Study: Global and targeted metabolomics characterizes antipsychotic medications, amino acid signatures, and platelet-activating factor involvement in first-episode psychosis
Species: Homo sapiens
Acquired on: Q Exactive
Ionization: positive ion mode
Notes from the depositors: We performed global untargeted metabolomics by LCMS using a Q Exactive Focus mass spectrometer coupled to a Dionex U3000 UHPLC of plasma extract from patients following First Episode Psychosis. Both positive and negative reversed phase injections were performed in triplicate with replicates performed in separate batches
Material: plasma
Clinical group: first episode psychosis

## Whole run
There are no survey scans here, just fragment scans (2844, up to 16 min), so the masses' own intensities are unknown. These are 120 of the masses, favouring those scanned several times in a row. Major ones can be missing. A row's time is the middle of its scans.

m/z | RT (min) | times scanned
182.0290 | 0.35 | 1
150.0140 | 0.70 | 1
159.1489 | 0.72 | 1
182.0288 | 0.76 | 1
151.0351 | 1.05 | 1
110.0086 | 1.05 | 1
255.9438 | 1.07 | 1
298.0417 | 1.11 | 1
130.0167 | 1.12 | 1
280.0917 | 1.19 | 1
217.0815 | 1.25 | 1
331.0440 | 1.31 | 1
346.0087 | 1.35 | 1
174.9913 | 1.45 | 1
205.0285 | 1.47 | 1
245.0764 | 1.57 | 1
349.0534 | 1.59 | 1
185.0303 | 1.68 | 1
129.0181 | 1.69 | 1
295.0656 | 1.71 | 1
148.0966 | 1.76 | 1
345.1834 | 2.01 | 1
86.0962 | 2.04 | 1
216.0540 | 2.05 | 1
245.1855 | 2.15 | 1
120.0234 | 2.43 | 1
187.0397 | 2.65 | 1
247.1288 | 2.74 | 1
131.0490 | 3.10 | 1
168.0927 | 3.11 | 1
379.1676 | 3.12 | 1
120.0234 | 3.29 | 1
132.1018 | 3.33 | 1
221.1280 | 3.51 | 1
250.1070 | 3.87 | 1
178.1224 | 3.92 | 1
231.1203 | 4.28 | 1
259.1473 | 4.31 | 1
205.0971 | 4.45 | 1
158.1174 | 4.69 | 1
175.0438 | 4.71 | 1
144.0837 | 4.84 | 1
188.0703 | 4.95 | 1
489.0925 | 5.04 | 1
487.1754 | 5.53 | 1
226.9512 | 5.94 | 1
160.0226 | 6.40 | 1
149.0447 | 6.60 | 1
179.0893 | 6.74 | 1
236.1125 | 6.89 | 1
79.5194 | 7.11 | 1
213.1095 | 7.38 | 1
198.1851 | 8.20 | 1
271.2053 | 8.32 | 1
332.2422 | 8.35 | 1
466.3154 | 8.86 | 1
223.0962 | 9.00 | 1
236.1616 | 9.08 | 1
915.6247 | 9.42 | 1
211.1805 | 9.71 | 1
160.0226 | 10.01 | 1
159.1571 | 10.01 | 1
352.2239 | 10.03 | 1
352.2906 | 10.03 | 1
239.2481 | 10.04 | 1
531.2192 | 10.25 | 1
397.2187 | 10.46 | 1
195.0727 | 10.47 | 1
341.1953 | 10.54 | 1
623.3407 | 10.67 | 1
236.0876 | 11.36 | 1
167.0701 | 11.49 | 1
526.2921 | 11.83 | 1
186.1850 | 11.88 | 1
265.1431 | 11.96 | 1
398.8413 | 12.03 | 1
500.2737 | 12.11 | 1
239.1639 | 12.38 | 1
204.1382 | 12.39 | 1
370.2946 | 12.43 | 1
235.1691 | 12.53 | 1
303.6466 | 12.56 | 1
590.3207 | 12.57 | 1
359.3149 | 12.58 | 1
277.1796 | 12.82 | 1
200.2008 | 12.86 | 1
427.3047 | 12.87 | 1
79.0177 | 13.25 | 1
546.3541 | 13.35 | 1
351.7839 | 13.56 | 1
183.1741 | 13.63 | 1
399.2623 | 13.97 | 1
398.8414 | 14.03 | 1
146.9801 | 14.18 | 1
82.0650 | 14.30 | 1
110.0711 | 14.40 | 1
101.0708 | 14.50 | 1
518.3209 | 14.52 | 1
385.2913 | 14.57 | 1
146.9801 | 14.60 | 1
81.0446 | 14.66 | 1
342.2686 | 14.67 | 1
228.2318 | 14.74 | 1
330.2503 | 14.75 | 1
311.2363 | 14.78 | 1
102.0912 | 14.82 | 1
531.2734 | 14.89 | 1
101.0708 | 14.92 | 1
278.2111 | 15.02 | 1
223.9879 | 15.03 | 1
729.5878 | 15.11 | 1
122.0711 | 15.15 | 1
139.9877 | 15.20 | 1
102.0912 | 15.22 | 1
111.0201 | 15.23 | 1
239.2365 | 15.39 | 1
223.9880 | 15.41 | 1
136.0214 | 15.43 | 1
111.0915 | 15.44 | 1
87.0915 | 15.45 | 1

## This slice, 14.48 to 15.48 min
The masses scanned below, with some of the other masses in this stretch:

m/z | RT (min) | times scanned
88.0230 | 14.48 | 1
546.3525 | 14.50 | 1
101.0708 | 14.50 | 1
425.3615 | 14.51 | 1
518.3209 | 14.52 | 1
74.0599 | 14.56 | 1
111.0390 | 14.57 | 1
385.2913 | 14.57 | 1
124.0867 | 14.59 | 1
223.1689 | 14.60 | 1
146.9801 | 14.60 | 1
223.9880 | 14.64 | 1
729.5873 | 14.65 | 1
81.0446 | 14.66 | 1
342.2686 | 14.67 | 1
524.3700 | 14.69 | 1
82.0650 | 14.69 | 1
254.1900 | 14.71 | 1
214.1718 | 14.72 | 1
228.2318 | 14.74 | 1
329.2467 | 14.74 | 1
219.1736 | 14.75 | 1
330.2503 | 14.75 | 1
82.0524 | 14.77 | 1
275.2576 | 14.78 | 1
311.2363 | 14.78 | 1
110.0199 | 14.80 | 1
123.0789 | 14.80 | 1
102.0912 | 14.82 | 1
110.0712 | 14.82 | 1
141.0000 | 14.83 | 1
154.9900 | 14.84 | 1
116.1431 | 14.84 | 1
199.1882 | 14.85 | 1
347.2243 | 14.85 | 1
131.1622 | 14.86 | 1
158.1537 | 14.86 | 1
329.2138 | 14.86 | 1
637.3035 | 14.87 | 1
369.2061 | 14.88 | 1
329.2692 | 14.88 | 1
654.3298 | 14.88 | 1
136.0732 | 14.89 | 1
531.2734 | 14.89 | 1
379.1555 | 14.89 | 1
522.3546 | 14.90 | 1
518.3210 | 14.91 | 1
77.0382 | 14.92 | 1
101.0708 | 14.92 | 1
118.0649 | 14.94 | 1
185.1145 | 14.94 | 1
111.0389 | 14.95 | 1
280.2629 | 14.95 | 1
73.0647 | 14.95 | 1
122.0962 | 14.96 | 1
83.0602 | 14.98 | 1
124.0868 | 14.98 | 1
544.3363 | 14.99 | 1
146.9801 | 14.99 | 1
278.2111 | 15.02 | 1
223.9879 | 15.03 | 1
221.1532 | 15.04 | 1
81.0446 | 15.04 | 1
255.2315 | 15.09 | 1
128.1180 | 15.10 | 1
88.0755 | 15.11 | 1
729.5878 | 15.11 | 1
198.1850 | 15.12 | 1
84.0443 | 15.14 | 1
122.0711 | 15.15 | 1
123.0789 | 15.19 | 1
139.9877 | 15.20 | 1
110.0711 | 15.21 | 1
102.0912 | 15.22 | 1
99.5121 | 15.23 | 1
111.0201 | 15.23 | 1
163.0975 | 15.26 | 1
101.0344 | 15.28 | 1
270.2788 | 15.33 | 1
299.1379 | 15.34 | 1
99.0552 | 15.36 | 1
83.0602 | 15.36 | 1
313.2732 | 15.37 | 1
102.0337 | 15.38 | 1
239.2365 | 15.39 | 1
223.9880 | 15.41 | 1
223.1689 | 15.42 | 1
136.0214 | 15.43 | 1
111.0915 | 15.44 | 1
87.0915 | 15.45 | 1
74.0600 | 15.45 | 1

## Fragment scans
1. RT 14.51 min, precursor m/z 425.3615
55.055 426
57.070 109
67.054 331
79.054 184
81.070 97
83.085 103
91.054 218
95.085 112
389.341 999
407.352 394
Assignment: Likely formula C26H48O4 ([M+H]+, ion C26H49O4+). Estimated probability 0.80.
Peaks: 407.352 C26H47O3+ loss of H2O; 389.341 C26H45O2+ loss of 2 H2O; 95.085 C7H11+; 91.054 C7H7+; 83.085 C6H11+; 81.070 C6H9+; 79.054 C6H7+; 67.054 C5H7+; 57.070 C4H9+; 55.055 C4H7+

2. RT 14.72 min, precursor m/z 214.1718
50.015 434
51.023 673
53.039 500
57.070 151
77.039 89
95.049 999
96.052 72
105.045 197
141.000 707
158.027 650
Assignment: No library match. No confident formula.

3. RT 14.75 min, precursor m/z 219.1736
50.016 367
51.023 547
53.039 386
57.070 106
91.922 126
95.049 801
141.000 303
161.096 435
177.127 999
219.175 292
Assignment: Composition C15H23O+; not identified further. Estimated probability 0.94.
Peaks: 219.175 C15H23O+ (precursor); 177.127 C12H17O+ loss of C3H6; 161.096 C11H13O+ loss of C4H10; 95.049 C6H7O+; 57.070 C4H9+; 53.039 C4H5+; 51.023 C4H3+; 50.016 C4H2+•

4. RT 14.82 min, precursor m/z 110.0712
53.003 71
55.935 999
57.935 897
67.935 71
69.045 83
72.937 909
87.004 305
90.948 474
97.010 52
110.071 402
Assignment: Likely inorganic or metal-containing ion. A better scan would help confirm this. Estimated probability 0.78.

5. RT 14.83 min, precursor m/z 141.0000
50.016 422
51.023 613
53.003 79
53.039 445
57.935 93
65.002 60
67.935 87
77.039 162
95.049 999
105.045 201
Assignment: Composition C6H5O2S+; not identified further. Estimated probability 0.99. Class: Benzene and substituted derivatives.
Peaks: 77.039 C6H5+ loss of O2S; 65.002 C4HO+ loss of C2H4OS; 53.039 C4H5+ loss of C2O2S; 53.003 C3HO+ loss of C3H4OS; 51.023 C4H3+ loss of C2H2O2S; 50.016 C4H2+•

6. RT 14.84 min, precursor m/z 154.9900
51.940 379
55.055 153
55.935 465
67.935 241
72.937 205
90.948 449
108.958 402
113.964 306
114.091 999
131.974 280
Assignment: Likely inorganic or metal-containing ion. Estimated probability 0.80.

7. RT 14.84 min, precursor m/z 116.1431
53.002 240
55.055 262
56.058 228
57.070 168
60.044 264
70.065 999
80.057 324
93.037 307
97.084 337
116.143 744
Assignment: Tentative composition C7H18N+.

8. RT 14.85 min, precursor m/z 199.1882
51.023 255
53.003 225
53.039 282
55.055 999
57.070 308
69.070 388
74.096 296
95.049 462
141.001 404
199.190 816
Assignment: Likely formula C12H23NO ([M+H]+, ion C12H24NO+). The selected precursor is its M+1 isotope peak. Estimated probability 0.92.

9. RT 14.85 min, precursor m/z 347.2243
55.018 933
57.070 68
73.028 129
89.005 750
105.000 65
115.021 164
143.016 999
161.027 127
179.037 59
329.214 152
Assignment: [M+H]+ of C18H34O4S; a weak lead is 3-(3-dodecoxy-3-oxopropyl)sulfanylpropanoic acid, CCCCCCCCCCCCOC(=O)CCSCCC(=O)O or something close to it. Estimated probability 0.66. Class: Carboxylic acids and derivatives.
Peaks: 329.214 C18H33O3S+ loss of H2O; 179.037 C6H11O4S+; 161.027 C6H9O3S+; 143.016 C6H7O2S+; 115.021 C5H7OS+; 105.000 C3H5O2S+; 89.005 C3H5OS+; 73.028 C3H5O2+; 57.070 C4H9+; 55.018 C3H3O+

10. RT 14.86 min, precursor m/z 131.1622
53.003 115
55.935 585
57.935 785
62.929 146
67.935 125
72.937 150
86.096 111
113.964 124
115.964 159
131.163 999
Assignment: Likely inorganic or metal-containing ion. Estimated probability 0.80.

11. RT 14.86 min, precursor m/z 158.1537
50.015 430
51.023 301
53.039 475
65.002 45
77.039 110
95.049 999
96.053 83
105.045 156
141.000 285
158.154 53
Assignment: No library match. No confident formula.

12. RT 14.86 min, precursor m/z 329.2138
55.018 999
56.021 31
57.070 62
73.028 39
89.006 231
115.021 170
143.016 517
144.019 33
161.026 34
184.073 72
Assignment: Comes out with scan 9, and the two masses fit one molecule, C18H34O4S, as [M+H]+ there and [M+H-H2O]+ here. That would make the ion C18H33O3S+.
Peaks: 143.016 C6H7O2S+; 115.021 C5H7OS+; 89.006 C3H5OS+; 57.070 C4H9+; 55.018 C3H3O+

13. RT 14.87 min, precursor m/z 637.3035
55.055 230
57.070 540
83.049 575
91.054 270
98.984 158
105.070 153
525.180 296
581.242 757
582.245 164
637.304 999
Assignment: [M+H]+ of C33H50O8P2; best candidate, uncertain: CC(C)(C)c1ccc(OP2(=O)OCC3(CO2)COP(=O)(Oc2ccc(C(C)(C)C)cc2C(C)(C)C)OC3)c(C(C)(C)C)c1. Estimated probability 0.68.
Ranked candidates for C33H50O8P2 [M+H]+: 0.68 CC(C)(C)c1ccc(OP2(=O)OCC3(CO2)COP(=O)(Oc2ccc(C(C)(C)C)cc2C(C)(C)C)OC3)c(C(C)(C)C)c1; 0.32 other
Peaks: 637.304 C33H51O8P2+ (precursor); 581.242 C29H43O8P2+ loss of C4H8; 525.180 C25H35O8P2+; 105.070 C8H9+; 98.984 H4O4P+; 91.054 C7H7+; 83.049 C5H7O+; 57.070 C4H9+; 55.055 C4H7+

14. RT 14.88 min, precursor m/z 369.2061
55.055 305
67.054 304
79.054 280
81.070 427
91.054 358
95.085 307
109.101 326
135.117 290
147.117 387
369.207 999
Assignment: Comes out with scan 9, and the two masses fit one molecule, C18H34O4S, as [M+H]+ there and [M+Na]+ here. Going by this scan only: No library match. No confident formula. Fragments with one fitting formula: 147.117 C11H15+, 135.117 C10H15+, 109.101 C8H13+, 95.085 C7H11+, 91.054 C7H7+, 81.070 C6H9+, 79.054 C6H7+, 67.054 C5H7+, 55.055 C4H7+. Often a marker: 91.054 (benzyl or tropylium); isomers are possible.

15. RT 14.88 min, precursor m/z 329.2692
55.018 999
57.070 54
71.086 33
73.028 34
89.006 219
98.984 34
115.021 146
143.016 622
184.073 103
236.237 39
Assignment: Tentative composition C19H37O4+. A better scan would help confirm this. Much of the strong signal is not assigned to this ion.

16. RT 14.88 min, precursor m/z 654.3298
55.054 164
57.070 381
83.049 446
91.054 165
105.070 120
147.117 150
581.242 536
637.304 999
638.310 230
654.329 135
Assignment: Appears at about the same time as scan 13, and the two masses fit one molecule, C33H50O8P2, as [M+H]+ there and [M+NH4]+ here. [M+NH4]+ of C33H50O8P2; best candidate, uncertain: CC(C)(C)c1ccc(OP2(=O)OCC3(CO2)COP(=O)(Oc2ccc(C(C)(C)C)cc2C(C)(C)C)OC3)c(C(C)(C)C)c1. Estimated probability 0.65.
Ranked candidates for C33H50O8P2 [M+NH4]+: 0.65 CC(C)(C)c1ccc(OP2(=O)OCC3(CO2)COP(=O)(Oc2ccc(C(C)(C)C)cc2C(C)(C)C)OC3)c(C(C)(C)C)c1; 0.35 other
Peaks: 654.329 C33H54NO8P2+ (precursor); 637.304 C33H51O8P2+ loss of NH3; 581.242 C29H43O8P2+ loss of C4H11N; 147.117 C11H15+; 105.070 C8H9+; 91.054 C7H7+; 83.049 C5H7O+; 57.070 C4H9+; 55.054 C4H7+

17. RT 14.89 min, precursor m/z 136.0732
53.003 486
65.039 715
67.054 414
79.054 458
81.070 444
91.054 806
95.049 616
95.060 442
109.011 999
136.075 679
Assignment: Composition C6H11NNaO+; not identified further. This ion alone may not settle the call. Estimated probability 0.95.
Peaks: 95.049 C6H7O+; 81.070 C6H9+ loss of H2NNaO; 79.054 C6H7+; 67.054 C5H7+ loss of CH4NNaO; 65.039 C5H5+; 53.003 C3HO+

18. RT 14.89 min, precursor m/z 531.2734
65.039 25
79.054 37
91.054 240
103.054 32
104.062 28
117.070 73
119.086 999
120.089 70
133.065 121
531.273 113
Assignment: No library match. Formula candidates: C33H39O6+, score 0.81. If C33H39O6+: assigned ions: 133.065 C9H9O+, 119.086 C9H11+, 117.070 C9H9+, 91.054 C7H7+.

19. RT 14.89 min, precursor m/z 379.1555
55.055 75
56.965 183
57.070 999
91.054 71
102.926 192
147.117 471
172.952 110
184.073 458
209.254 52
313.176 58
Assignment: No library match. No confident formula. Fragments with one fitting formula: 147.117 C11H15+, 91.054 C7H7+, 57.070 C4H9+, 55.055 C4H7+.

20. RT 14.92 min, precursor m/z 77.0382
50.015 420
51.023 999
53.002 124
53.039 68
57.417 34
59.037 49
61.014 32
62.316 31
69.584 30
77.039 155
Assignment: Composition C6H5+; not identified further. May be an in-source fragment. Estimated probability 0.97.
Peaks: 77.039 C6H5+ (precursor); 51.023 C4H3+ loss of C2H2; 50.015 C4H2+•

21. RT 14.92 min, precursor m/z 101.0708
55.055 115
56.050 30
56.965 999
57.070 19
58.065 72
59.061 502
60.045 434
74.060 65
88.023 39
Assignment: Composition C4H9N2O+; not identified further.

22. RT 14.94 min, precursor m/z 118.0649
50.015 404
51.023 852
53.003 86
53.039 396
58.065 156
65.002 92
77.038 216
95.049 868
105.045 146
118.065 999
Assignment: Composition C8H8N+; not identified further. Estimated probability 0.99.
Peaks: 118.065 C8H8N+ (precursor); 77.038 C6H5+ loss of C2H3N; 53.039 C4H5+ loss of C4H3N; 51.023 C4H3+ loss of C4H5N; 50.015 C4H2+•

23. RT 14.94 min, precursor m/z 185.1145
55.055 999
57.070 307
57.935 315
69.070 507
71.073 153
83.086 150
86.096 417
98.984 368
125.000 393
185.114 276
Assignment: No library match. No confident formula. Fragments with one fitting formula: 57.070 C4H9+.

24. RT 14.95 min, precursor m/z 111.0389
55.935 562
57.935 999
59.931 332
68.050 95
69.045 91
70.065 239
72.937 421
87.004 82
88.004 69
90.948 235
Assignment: Likely inorganic or metal-containing ion. Estimated probability 0.80.

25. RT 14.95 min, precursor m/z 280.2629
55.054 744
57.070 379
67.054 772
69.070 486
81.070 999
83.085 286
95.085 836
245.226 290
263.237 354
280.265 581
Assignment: Composition C18H34NO+; not identified further. Estimated probability 1.00. Class: Fatty Acyls.
Peaks: 280.265 C18H34NO+ (precursor); 263.237 C18H31O+ loss of NH3; 245.226 C18H29+ loss of H2O + NH3; 95.085 C7H11+; 83.085 C6H11+; 81.070 C6H9+; 69.070 C5H9+; 67.054 C5H7+; 57.070 C4H9+; 55.054 C4H7+

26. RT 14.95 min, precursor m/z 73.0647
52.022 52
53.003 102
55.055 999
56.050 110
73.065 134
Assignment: Likely formula C4H8O ([M+H]+, ion C4H9O+). Estimated probability 0.97.
Ranked candidates for C4H8O [M+H]+: 0.23 Butanone, CCC(C)=O; 0.13 2-methylpropanal, CC(C)C=O; 0.07 Tetrahydrofuran, C1CCOC1; 0.06 3-Buten-1-ol, C=CCCO; 0.03 Cyclobutanol, OC1CCC1; 0.48 other
Peaks: 73.065 C4H9O+ (precursor); 55.055 C4H7+ loss of H2O

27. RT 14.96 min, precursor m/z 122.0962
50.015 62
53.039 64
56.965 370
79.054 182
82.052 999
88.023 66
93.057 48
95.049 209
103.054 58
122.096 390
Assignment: Composition C8H12N+; not identified further. Much of the strong signal is not assigned to this ion.

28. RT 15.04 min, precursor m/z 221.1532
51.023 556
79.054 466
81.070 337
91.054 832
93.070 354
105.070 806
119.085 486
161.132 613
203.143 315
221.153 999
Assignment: Composition C14H21O2+; not identified further. Estimated probability 1.00.
Peaks: 221.153 C14H21O2+ (precursor); 203.143 C14H19O+ loss of H2O; 161.132 C12H17+ loss of C2H4O2; 119.085 C9H11+; 105.070 C8H9+; 93.070 C7H9+; 91.054 C7H7+; 81.070 C6H9+; 79.054 C6H7+; 51.023 C4H3+

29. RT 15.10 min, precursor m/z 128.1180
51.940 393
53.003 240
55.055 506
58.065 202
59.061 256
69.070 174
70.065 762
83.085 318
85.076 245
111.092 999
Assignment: Likely formula C6H13N3 ([M+H]+, ion C6H14N3+). Estimated probability 0.77.
Peaks: 111.092 C6H11N2+ loss of NH3; 85.076 C4H9N2+ loss of C2H5N; 70.065 C4H8N+ loss of C2H6N2; 69.070 C5H9+ loss of CH5N3; 59.061 C2H7N2+ loss of C4H7N; 58.065 C3H8N+ loss of C3H6N2; 55.055 C4H7+ loss of C2H7N3

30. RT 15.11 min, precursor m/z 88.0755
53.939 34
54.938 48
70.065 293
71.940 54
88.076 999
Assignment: Likely formula C4H9NO ([M+H]+, ion C4H10NO+). Estimated probability 0.96.
Ranked candidates for C4H9NO [M+H]+: 0.25 Morpholine, C1COCCN1; 0.08 2-(1-Aziridinyl)ethanol, OCCN1CC1; 0.03 3-aminobutan-2-one, CC(=O)C(C)N; 0.64 other
Peaks: 88.076 C4H10NO+ (precursor); 70.065 C4H8N+ loss of H2O

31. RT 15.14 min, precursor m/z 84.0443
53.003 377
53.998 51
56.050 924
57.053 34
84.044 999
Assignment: Composition C4H6NO+; not identified further. Estimated probability 1.00.
Peaks: 84.044 C4H6NO+ (precursor); 56.050 C3H6N+ loss of CO; 53.998 C2NO+ loss of C2H6; 53.003 C3HO+ loss of CH5N

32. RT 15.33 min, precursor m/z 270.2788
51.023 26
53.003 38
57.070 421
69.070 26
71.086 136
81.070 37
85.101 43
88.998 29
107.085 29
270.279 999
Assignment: Composition C17H36NO+; not identified further. Estimated probability 1.00.
Peaks: 270.279 C17H36NO+ (precursor); 107.085 C8H11+; 85.101 C6H13+; 81.070 C6H9+; 71.086 C5H11+; 69.070 C5H9+; 57.070 C4H9+; 51.023 C4H3+

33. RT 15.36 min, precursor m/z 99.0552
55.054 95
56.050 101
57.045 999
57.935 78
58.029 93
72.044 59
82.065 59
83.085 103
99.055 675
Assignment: Likely formula C4H6N2O ([M+H]+, ion C4H7N2O+). Estimated probability 0.91.
Ranked candidates: 0.06 N-cyano-N-methylacetamide, CC(=O)N(C)C#N as [M+H]+; 0.06 CC(=O)NNC(C)=O as [M+H-H2O]+; 0.88 other
Peaks: 99.055 C4H7N2O+ (precursor); 72.044 C3H6NO+ loss of HCN; 58.029 C2H4NO+ loss of C2H3N; 57.045 C2H5N2+ loss of C2H2O; 56.050 C3H6N+ loss of HNCO

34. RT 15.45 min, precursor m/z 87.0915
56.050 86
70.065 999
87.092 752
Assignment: Likely formula C4H10N2 ([M+H]+, ion C4H11N2+). Estimated probability 0.97.
Ranked candidates for C4H10N2 [M+H]+: 0.49 Piperazine, C1CNCCN1; 0.04 1-Aziridineethanamine, NCCN1CC1; 0.47 other
Peaks: 87.092 C4H11N2+ (precursor); 70.065 C4H8N+ loss of NH3; 56.050 C3H6N+ loss of CH5N

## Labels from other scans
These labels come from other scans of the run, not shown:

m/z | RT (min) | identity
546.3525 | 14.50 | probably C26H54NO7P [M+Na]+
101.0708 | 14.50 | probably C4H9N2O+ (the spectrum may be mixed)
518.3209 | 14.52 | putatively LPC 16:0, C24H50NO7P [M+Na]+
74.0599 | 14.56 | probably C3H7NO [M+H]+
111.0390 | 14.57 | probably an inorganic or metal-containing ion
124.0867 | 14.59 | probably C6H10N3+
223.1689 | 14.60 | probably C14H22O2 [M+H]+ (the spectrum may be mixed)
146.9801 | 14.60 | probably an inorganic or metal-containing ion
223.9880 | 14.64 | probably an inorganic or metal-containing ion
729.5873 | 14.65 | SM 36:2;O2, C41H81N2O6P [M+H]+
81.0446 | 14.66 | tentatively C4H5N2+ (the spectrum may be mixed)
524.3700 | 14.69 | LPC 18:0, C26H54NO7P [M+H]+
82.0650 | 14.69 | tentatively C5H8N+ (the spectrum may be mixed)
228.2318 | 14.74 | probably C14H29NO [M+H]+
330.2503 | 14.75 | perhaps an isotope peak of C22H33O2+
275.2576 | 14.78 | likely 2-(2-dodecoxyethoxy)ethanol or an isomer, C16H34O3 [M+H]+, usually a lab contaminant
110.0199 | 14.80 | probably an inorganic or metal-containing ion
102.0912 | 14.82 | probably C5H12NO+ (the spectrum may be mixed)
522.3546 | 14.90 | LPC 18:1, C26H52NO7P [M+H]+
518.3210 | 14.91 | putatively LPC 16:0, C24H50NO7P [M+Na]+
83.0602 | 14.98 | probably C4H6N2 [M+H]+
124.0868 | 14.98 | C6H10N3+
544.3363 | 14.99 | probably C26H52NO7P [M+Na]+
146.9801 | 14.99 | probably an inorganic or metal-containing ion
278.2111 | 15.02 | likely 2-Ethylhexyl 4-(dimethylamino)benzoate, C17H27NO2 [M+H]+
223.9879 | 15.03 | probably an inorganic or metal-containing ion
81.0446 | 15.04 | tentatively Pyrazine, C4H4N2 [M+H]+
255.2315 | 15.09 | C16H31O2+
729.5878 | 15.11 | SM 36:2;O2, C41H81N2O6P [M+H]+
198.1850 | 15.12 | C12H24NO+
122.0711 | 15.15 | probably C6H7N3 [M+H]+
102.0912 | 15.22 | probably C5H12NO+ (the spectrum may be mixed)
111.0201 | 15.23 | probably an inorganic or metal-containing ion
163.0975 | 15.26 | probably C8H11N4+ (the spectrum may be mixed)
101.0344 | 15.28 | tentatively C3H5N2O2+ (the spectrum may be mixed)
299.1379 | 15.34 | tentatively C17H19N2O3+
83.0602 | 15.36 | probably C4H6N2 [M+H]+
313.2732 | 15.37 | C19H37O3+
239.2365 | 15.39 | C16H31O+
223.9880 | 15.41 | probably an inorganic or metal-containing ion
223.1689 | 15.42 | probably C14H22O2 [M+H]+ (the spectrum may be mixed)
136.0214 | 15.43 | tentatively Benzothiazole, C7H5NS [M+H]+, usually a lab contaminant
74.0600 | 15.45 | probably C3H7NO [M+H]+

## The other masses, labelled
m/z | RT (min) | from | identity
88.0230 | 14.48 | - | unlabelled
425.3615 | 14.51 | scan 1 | probably C26H48O4 [M+H]+
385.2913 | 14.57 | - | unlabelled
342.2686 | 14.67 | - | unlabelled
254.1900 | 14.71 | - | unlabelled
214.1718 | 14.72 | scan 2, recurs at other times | unlabelled (perhaps background, or a peak's tail)
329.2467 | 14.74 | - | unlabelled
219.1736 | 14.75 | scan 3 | C15H23O+
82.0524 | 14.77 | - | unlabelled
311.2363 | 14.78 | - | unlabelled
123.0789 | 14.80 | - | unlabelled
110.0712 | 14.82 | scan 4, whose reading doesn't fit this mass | unlabelled
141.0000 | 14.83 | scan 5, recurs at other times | C6H5O2S+ (perhaps background, or a peak's tail)
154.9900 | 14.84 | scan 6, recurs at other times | probably an inorganic or metal-containing ion (perhaps background, or a peak's tail)
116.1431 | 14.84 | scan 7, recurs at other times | tentatively C7H18N+ (perhaps background, or a peak's tail)
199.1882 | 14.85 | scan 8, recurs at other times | perhaps an isotope peak of C12H24NO+ (perhaps background, or a peak's tail)
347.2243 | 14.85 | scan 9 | tentatively 3-(3-dodecoxy-3-oxopropyl)sulfanylpropanoic acid or an isomer, C18H34O4S [M+H]+, usually a lab contaminant
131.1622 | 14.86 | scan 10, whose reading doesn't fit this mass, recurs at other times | unlabelled (perhaps background, or a peak's tail)
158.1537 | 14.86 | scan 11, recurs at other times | unlabelled (perhaps background, or a peak's tail)
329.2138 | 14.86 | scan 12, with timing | probably [M+H-H2O]+ of the molecule that gives 347.2243 (C18H34O4S), usually a lab contaminant
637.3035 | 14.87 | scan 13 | tentatively CC(C)(C)c1ccc(OP2(=O)OCC3(CO2)COP(=O)(Oc2ccc(C(C)(C)C)cc2C(C)(C)C)OC3)c(C(C)(C)C)c1, C33H50O8P2 [M+H]+, usually a lab contaminant
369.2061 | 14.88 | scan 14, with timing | probably [M+Na]+ of the molecule that gives 347.2243 (C18H34O4S), usually a lab contaminant
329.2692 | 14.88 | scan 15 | tentatively C19H37O4+ (the spectrum may be mixed)
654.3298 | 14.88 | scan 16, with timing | probably [M+NH4]+ of the molecule that gives 637.3035 (C33H50O8P2), usually a lab contaminant
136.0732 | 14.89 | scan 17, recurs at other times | probably C6H11NNaO+ (perhaps background, or a peak's tail)
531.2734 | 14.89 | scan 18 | unlabelled
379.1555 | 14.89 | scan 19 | unlabelled
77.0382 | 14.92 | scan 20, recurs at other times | probably C6H5+ (perhaps background, or a peak's tail)
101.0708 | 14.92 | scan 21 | probably C4H9N2O+
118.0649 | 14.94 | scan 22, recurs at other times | C8H8N+ (perhaps background, or a peak's tail)
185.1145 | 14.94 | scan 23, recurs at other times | unlabelled (perhaps background, or a peak's tail)
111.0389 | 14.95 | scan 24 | probably an inorganic or metal-containing ion
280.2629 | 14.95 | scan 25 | C18H34NO+
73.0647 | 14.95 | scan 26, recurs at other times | probably C4H8O [M+H]+ (perhaps background, or a peak's tail)
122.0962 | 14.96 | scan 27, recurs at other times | probably C8H12N+ (the spectrum may be mixed) (perhaps background, or a peak's tail)
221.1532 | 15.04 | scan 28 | C14H21O2+
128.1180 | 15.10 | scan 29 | probably C6H13N3 [M+H]+
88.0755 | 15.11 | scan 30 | probably C4H9NO [M+H]+
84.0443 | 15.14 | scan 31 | C4H6NO+
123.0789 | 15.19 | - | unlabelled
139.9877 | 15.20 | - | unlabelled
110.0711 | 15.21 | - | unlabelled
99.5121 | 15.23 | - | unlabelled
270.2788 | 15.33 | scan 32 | C17H36NO+
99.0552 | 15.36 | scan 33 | probably C4H6N2O [M+H]+
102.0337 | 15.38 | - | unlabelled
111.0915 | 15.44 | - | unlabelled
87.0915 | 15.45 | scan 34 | probably C4H10N2 [M+H]+

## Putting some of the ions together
- At 14.85 min, 3 masses probably come from one molecule, tentatively 3-(3-dodecoxy-3-oxopropyl)sulfanylpropanoic acid or an isomer (C18H34O4S), usually a lab contaminant: 347.2243 [M+H]+, 369.2061 [M+Na]+ and 329.2138 [M+H-H2O]+.
- At 14.87 min, 2 masses probably come from one molecule, tentatively CC(C)(C)c1ccc(OP2(=O)OCC3(CO2)COP(=O)(Oc2ccc(C(C)(C)C)cc2C(C)(C)C)OC3)c(C(C)(C)C)c1 (C33H50O8P2), usually a lab contaminant: 637.3035 [M+H]+ and 654.3298 [M+NH4]+.